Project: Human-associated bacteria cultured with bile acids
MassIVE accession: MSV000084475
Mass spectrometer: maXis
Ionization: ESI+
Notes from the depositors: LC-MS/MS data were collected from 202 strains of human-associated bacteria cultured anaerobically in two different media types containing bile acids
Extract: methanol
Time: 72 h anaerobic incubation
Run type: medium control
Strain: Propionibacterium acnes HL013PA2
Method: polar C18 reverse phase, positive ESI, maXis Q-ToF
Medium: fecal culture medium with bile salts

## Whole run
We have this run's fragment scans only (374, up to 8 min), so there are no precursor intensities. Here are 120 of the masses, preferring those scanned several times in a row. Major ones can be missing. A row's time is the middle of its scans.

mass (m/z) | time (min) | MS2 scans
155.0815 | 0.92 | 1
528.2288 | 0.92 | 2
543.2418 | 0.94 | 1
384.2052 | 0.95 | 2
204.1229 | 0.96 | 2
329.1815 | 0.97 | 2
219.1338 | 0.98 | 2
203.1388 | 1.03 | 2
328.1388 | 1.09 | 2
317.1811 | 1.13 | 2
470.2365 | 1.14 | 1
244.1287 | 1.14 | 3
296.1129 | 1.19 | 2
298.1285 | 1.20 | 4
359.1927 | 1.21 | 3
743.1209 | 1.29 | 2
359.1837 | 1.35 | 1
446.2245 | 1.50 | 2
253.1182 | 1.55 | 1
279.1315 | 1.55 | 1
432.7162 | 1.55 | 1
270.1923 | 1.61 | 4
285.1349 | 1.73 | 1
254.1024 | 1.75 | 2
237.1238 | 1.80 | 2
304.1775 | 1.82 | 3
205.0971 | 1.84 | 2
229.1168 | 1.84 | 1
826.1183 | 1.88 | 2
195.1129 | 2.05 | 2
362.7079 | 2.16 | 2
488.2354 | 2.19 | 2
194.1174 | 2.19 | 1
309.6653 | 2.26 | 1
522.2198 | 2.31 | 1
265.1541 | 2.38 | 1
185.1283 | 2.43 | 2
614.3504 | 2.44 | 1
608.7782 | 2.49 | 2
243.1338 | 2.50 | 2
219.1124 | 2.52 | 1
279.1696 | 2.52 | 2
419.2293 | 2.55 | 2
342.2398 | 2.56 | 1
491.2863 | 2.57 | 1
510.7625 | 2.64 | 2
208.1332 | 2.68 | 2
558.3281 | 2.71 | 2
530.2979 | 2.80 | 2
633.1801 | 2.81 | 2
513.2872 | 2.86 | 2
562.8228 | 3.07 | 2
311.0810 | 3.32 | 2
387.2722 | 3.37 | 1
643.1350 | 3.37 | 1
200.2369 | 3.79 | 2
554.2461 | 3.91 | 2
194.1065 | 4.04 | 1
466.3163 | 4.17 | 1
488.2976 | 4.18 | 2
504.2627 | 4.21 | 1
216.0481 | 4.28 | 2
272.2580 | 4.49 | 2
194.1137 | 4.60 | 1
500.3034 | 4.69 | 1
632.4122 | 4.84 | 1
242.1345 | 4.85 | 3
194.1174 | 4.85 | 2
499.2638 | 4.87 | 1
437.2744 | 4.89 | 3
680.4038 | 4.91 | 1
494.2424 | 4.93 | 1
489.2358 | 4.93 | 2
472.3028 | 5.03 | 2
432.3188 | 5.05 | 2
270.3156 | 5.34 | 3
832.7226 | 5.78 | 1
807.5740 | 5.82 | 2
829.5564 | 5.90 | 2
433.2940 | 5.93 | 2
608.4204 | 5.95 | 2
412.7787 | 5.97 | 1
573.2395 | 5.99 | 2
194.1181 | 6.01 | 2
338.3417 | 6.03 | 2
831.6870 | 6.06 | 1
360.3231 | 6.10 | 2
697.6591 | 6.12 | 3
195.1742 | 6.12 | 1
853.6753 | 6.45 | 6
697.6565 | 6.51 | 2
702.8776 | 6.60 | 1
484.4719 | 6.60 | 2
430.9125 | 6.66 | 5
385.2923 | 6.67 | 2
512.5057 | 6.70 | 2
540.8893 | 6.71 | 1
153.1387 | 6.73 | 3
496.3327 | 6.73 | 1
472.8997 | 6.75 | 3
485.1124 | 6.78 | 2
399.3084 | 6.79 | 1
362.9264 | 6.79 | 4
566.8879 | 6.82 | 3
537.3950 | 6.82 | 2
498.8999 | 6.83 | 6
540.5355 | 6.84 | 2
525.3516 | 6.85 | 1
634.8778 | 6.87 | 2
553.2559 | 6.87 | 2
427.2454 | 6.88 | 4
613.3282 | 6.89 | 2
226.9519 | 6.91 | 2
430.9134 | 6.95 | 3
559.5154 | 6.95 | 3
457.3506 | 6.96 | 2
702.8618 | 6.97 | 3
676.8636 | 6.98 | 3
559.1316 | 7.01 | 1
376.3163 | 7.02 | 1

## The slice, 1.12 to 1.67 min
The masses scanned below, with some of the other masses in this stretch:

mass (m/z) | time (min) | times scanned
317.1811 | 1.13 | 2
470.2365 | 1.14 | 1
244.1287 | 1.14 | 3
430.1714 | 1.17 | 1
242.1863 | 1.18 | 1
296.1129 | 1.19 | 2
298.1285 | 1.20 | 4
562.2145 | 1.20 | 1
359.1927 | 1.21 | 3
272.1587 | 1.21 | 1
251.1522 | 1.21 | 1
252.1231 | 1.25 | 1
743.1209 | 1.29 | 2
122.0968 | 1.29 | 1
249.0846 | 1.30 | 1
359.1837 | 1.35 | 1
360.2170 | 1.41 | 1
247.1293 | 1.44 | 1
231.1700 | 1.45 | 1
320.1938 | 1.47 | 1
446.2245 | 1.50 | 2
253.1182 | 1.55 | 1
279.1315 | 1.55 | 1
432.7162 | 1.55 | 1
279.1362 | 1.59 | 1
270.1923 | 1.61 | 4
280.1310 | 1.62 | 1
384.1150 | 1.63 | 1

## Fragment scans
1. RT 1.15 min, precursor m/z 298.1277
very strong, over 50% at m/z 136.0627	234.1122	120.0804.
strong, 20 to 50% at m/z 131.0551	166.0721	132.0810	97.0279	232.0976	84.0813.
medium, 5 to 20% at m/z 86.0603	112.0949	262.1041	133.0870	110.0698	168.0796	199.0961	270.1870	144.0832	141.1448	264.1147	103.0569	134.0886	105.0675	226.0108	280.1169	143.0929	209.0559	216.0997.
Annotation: Best ion formula, uncertain: C14H20NO6+. This scan alone may not settle the call.

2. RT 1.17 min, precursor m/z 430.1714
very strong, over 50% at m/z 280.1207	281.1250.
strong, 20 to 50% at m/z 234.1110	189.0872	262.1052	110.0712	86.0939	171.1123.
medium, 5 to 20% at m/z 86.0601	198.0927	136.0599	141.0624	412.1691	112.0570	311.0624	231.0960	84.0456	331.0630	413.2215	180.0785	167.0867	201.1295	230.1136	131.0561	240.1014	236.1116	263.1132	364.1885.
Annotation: Composition C19H28NO10+; not identified further. This scan alone may not settle the call.

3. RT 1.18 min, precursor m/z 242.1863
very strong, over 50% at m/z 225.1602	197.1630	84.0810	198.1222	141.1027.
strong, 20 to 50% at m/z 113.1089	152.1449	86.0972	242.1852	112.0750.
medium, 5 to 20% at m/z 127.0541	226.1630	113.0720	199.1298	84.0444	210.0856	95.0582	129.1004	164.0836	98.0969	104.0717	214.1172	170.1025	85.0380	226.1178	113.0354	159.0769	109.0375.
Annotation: Best ion formula, uncertain: C12H24N3O2+. Estimated probability 0.72.
Possible structures (probability): 0.21 3-(4-aminobutyl)-6-(2-methylpropyl)piperazine-2,5-dione, CC(C)CC1NC(=O)C(CCCCN)NC1=O as [M+H]+; 0.03 3-(4-aminobutyl)-6-[(2S)-butan-2-yl]piperazine-2,5-dione, CCC(C)C1NC(=O)C(CCCCN)NC1=O as [M+H]+ (in silico); 0.03 H-Lys-Leu-OH, CC(C)CC(NC(=O)C(N)CCCCN)C(=O)O as [M+H-H2O]+; 0.73 not listed
Peak assignments: 84.0444 C4H6NO+; 84.0810 C5H10N+; 86.0972 C5H12N+; 98.0969 C6H12N+; 112.0750 C6H10NO+; 127.0541 C10H7+; 141.1027 C7H13N2O+; 198.1222 C9H16N3O2+ (C3H8 lost); 225.1602 C12H21N2O2+ (NH3 lost); 242.1852 C12H24N3O2+ precursor

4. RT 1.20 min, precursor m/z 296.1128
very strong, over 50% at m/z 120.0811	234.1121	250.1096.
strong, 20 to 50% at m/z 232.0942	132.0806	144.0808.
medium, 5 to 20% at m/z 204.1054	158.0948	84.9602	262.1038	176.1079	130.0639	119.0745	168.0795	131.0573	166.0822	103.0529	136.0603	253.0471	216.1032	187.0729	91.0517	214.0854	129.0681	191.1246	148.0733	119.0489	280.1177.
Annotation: Ion C14H18NO6+, likely [M+H]+ of C14H17NO6; structure open. This scan alone may not settle the call. Estimated probability 0.88.
Possible structures for C14H17NO6 [M+H]+ (probability): 0.22 2-[[(1R)-1-carboxy-2-phenylethyl]amino]pentanedioic acid, O=C(O)CCC(NC(Cc1ccccc1)C(=O)O)C(=O)O; 0.78 not listed
Peak assignments: 119.0489 C8H7O+; 120.0811 C8H10N+; 130.0639 C9H8N+; 132.0806 C9H10N+; 136.0603 C4H10NO4+; 144.0808 C10H10N+; 168.0795 C12H10N+; 214.0854 C13H12NO2+; 234.1121 C13H16NO3+ (CH2O3 lost)

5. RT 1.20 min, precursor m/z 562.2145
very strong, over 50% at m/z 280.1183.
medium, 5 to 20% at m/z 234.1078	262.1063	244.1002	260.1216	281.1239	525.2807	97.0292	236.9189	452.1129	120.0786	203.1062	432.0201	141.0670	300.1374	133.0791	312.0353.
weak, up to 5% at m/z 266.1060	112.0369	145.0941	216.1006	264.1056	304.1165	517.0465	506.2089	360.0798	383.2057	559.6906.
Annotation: Best ion formula, uncertain: C24H36NO14+. This scan alone may not settle the call. Estimated probability 0.64.
Peak assignments: 97.0292 C5H5O2+; 203.1062 C13H15O2+; 216.1006 C13H14NO2+; 262.1063 C14H16NO4+; 280.1183 C14H18NO5+; 300.1374 C21H18NO+; 304.1165 C16H18NO5+; 312.0353 C12H10NO9+; 383.2057 C20H31O7+

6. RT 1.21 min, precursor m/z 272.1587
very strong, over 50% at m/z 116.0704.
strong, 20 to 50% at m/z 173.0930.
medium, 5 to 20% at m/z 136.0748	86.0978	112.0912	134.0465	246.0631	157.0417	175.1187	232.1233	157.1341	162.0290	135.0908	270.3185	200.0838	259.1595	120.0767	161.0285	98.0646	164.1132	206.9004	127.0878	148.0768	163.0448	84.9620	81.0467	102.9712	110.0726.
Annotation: Best ion formula, uncertain: C12H22N3O4+. This scan alone may not settle the call. Estimated probability 0.69.
Possible structures for C12H21N3O4 [M+H]+ (probability): 0.14 Pro-Gly-Val, CC(C)C(NC(=O)CNC(=O)C1CCCN1)C(=O)O; 0.03 Gly-Pro-Val, CC(C)C(NC(=O)C1CCCN1C(=O)CN)C(=O)O; 0.83 not listed
Peak assignments: 116.0704 C5H10NO2+; 120.0767 C3H10N3O2+; 134.0465 C7H6N2O+•; 135.0908 C8H11N2+; 136.0748 C8H10NO+; 157.1341 C8H17N2O+

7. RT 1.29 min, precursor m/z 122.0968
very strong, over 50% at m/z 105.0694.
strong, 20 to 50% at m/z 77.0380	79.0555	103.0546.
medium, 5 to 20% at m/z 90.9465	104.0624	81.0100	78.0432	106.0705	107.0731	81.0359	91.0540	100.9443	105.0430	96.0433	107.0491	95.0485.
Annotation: Neutral losses: NH3 to 105.0694, C2H7N to 77.0380. Small ions: 105.0694 C8H9+, 91.0540 C7H7+, 77.0380 C6H5+. No confident formula. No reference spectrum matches.

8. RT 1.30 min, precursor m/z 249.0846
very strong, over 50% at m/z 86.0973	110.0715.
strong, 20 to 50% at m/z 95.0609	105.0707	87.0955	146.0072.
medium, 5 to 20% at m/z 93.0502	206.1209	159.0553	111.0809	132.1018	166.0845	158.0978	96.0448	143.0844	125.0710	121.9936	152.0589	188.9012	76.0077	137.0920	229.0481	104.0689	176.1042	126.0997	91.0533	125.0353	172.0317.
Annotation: Best ion formula, uncertain: C10H14N2NaO4+.

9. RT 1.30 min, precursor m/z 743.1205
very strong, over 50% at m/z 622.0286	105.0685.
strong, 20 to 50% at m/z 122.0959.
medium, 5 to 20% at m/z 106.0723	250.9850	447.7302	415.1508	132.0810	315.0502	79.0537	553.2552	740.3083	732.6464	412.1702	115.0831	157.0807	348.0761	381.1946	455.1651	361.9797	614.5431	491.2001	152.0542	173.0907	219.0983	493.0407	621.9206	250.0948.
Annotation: Small ions: 132.0810 C9H10N+, 122.0959 C8H12N+, 79.0537 C6H7+. No confident formula. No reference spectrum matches.

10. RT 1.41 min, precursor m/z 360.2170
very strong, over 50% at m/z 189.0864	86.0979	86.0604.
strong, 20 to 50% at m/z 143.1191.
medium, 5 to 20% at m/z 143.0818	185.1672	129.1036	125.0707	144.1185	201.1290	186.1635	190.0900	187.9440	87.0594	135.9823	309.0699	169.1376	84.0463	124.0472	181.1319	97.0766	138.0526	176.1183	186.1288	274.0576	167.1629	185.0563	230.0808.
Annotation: Best ion formula, uncertain: C21H30NO4+. This scan alone may not settle the call. Some main peaks are unassigned, so the spectrum may be mixed.

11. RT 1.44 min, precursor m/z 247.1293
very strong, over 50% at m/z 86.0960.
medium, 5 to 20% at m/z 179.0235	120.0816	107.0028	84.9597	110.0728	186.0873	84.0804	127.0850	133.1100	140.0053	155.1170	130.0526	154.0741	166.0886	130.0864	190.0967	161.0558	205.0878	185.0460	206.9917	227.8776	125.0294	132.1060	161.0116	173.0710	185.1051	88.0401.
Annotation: Best ion formula, uncertain: C10H19N2O5+. Estimated probability 0.53. Likely class: Carboxylic acids and derivatives.
Possible structures for C10H18N2O5 [M+H]+ (probability): 0.07 Leu-Asp, CC(C)CC(N)C(=O)NC(CC(=O)O)C(=O)O; 0.06 Ile-Asp, CCC(C)C(N)C(=O)NC(CC(=O)O)C(=O)O; 0.03 aspartylleucine, CC(C)CC(NC(=O)C(N)CC(=O)O)C(=O)O; 0.84 not listed
Peak assignments: 84.0804 C5H10N+; 86.0960 C5H12N+; 88.0401 C3H6NO2+; 130.0864 C6H12NO2+; 155.1170 C8H15N2O+ (C2H4O4 lost); 161.0558 C5H9N2O4+ (C5H10O lost)

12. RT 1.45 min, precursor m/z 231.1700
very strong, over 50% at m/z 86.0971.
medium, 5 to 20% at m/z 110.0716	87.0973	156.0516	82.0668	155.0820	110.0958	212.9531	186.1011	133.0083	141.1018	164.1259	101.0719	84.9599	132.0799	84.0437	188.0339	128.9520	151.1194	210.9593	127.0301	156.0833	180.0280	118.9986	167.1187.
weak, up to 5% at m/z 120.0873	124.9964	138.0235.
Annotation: Best ion formula, uncertain: C11H23N2O3+. Estimated probability 0.57. Likely class: Carboxylic acids and derivatives.
Peak assignments: 84.0437 C4H6NO+; 86.0971 C5H12N+; 110.0958 C7H12N+; 132.0799 C9H10N+; 141.1018 C7H13N2O+ (C4H10O2 lost)

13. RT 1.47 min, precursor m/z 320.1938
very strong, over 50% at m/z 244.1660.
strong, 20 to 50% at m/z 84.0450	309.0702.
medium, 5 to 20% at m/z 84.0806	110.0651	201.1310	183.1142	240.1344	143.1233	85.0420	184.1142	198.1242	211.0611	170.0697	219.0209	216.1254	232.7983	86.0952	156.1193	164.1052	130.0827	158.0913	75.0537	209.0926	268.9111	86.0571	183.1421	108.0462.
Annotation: Small ions: 158.0913 C6H12N3O2+, 84.0806 C5H10N+, 84.0450 C4H6NO+. No confident formula. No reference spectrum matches.

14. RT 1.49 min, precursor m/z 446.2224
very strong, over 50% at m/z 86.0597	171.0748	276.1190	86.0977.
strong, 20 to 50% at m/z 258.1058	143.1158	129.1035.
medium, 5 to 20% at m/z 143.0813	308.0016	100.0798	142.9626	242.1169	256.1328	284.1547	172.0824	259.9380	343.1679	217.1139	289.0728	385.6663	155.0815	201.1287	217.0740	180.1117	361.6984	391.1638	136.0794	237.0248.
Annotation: Small ions: 143.0813 C6H11N2O2+, 86.0597 C4H8NO+. No confident formula. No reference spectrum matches.

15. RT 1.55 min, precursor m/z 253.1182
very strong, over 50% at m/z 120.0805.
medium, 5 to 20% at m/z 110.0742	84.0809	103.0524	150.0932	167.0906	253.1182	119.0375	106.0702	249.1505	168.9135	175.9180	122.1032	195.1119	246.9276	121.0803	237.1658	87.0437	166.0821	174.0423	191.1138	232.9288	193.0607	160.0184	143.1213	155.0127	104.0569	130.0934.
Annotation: Ion C12H17N2O4+, likely [M+H]+ of C12H16N2O4; structure open. Estimated probability 0.78.
Possible structures for C12H16N2O4 [M+H]+ (probability): 0.33 H-Phe-Ser-OH, NC(Cc1ccccc1)C(=O)NC(CO)C(=O)O; 0.05 Ser-phe, NC(CO)C(=O)NC(Cc1ccccc1)C(=O)O; 0.62 not listed
Peak assignments: 84.0809 C5H10N+; 87.0437 C4H7O2+; 120.0805 C8H10N+; 193.0607 C9H9N2O3+ (C3H8O lost); 195.1119 C10H15N2O2+ (C2H2O2 lost); 253.1182 C12H17N2O4+ precursor

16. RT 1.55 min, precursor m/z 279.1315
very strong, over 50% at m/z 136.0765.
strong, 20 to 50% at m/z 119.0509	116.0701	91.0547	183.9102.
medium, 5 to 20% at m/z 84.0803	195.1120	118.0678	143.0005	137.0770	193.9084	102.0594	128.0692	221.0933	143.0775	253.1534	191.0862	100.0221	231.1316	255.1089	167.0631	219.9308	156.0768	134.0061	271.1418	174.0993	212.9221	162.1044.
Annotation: Small ions: 116.0701 C5H10NO2+, 91.0547 C7H7+, 84.0803 C5H10N+. No confident formula. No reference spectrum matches.

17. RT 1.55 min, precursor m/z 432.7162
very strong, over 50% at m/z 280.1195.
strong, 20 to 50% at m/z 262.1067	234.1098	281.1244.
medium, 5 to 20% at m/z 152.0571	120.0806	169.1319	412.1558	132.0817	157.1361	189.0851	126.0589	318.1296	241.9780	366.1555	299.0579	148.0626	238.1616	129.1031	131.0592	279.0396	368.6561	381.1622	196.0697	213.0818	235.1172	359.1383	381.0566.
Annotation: Small ions: 131.0592 C8H7N2+, 120.0806 C8H10N+. No confident formula. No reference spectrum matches.

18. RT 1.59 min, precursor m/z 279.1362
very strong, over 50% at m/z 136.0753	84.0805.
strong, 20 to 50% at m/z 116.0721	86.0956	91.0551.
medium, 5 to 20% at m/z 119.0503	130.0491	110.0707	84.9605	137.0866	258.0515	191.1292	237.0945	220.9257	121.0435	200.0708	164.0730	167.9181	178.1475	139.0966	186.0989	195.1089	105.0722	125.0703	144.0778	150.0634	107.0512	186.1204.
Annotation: Small ions: 130.0491 C5H8NO3+, 110.0707 C5H8N3+, 86.0956 C5H12N+, 84.0805 C5H10N+. No confident formula. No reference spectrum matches.

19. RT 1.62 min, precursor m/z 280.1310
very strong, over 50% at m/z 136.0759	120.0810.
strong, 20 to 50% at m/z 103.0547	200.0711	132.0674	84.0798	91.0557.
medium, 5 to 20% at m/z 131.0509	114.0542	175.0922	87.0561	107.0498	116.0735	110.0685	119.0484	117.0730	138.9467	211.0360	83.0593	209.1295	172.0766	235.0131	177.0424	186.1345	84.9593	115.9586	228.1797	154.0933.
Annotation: Tentatively asparaginyl-phenylalanine, NC(=O)CC(N)C(=O)NC(Cc1ccccc1)C(=O)O or a related isomer (C13H17N3O4, [M+H]+). This scan alone may not settle the call. Estimated probability 0.51.
Possible structures for C13H17N3O4 [M+H]+ (probability): 0.18 asparaginyl-phenylalanine, NC(=O)CC(N)C(=O)NC(Cc1ccccc1)C(=O)O; 0.06 NC(=O)C(Cc1ccccc1)NC(=O)C(N)CC(=O)O; 0.76 not listed
Peak assignments: 83.0593 C4H7N2+; 84.0798 C5H10N+; 87.0561 C3H7N2O+; 103.0547 C8H7+; 107.0498 C7H7O+; 114.0542 C5H8NO2+; 119.0484 C8H7O+; 120.0810 C8H10N+; 132.0674 C8H8N2+•; 136.0759 C8H10NO+; 177.0424 C9H7NO3+•; 200.0711 C12H10NO2+

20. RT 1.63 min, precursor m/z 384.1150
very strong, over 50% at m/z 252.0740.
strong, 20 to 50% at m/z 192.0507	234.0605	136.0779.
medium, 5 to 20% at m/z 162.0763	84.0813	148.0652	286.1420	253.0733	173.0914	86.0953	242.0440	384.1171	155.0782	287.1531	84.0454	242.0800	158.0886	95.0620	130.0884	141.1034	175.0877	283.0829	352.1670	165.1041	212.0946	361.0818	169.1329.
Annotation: [M+H]+ of C14H17N5O8, probably S-N6-succinyladenosine, O=C(O)CC(Nc1ncnc2c1ncn2C1OC(CO)C(O)C1O)C(=O)O. Estimated probability 0.82. Likely class: Purine nucleosides.
Possible structures for C14H17N5O8 [M+H]+ (probability): 0.82 S-N6-succinyladenosine, O=C(O)CC(Nc1ncnc2c1ncn2C1OC(CO)C(O)C1O)C(=O)O; 0.03 Nc1nc2c(c(=O)[nH]1)n(CC=CC(=O)O)c(=O)n2C1OC(CO)C(O)C1O; 0.15 not listed
Peak assignments: 84.0813 C5H10N+; 86.0953 C5H12N+; 173.0914 C7H13N2O3+; 252.0740 C11H12N2O5+•; 384.1171 C14H18N5O8+ precursor

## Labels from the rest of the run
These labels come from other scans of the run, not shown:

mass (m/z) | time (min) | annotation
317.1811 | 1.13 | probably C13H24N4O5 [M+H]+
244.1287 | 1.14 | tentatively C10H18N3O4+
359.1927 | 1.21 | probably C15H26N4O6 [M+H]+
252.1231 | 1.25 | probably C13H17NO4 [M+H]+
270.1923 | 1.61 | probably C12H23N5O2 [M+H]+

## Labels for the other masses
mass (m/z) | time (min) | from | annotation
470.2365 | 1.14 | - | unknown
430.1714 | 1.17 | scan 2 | probably C19H28NO10+
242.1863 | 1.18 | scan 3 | tentatively C12H24N3O2+
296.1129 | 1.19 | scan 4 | probably C14H17NO6 [M+H]+
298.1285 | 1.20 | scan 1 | tentatively C14H20NO6+
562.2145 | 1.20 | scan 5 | tentatively C24H36NO14+
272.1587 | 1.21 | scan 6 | tentatively C12H22N3O4+
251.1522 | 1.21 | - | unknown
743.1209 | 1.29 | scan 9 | unknown
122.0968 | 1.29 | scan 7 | unknown
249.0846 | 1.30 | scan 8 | tentatively C10H14N2NaO4+
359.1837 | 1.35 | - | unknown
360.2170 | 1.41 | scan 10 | tentatively C21H30NO4+ (the spectrum may be mixed)
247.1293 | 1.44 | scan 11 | tentatively C10H19N2O5+
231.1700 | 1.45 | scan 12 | tentatively C11H23N2O3+
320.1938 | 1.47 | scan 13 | unknown
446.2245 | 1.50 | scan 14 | unknown
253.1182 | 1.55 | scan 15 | probably C12H16N2O4 [M+H]+
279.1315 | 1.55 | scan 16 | unknown
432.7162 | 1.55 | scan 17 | unknown
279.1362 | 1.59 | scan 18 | unknown
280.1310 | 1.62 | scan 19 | tentatively asparaginyl-phenylalanine or an isomer, C13H17N3O4 [M+H]+
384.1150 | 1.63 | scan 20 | likely S-N6-succinyladenosine, C14H17N5O8 [M+H]+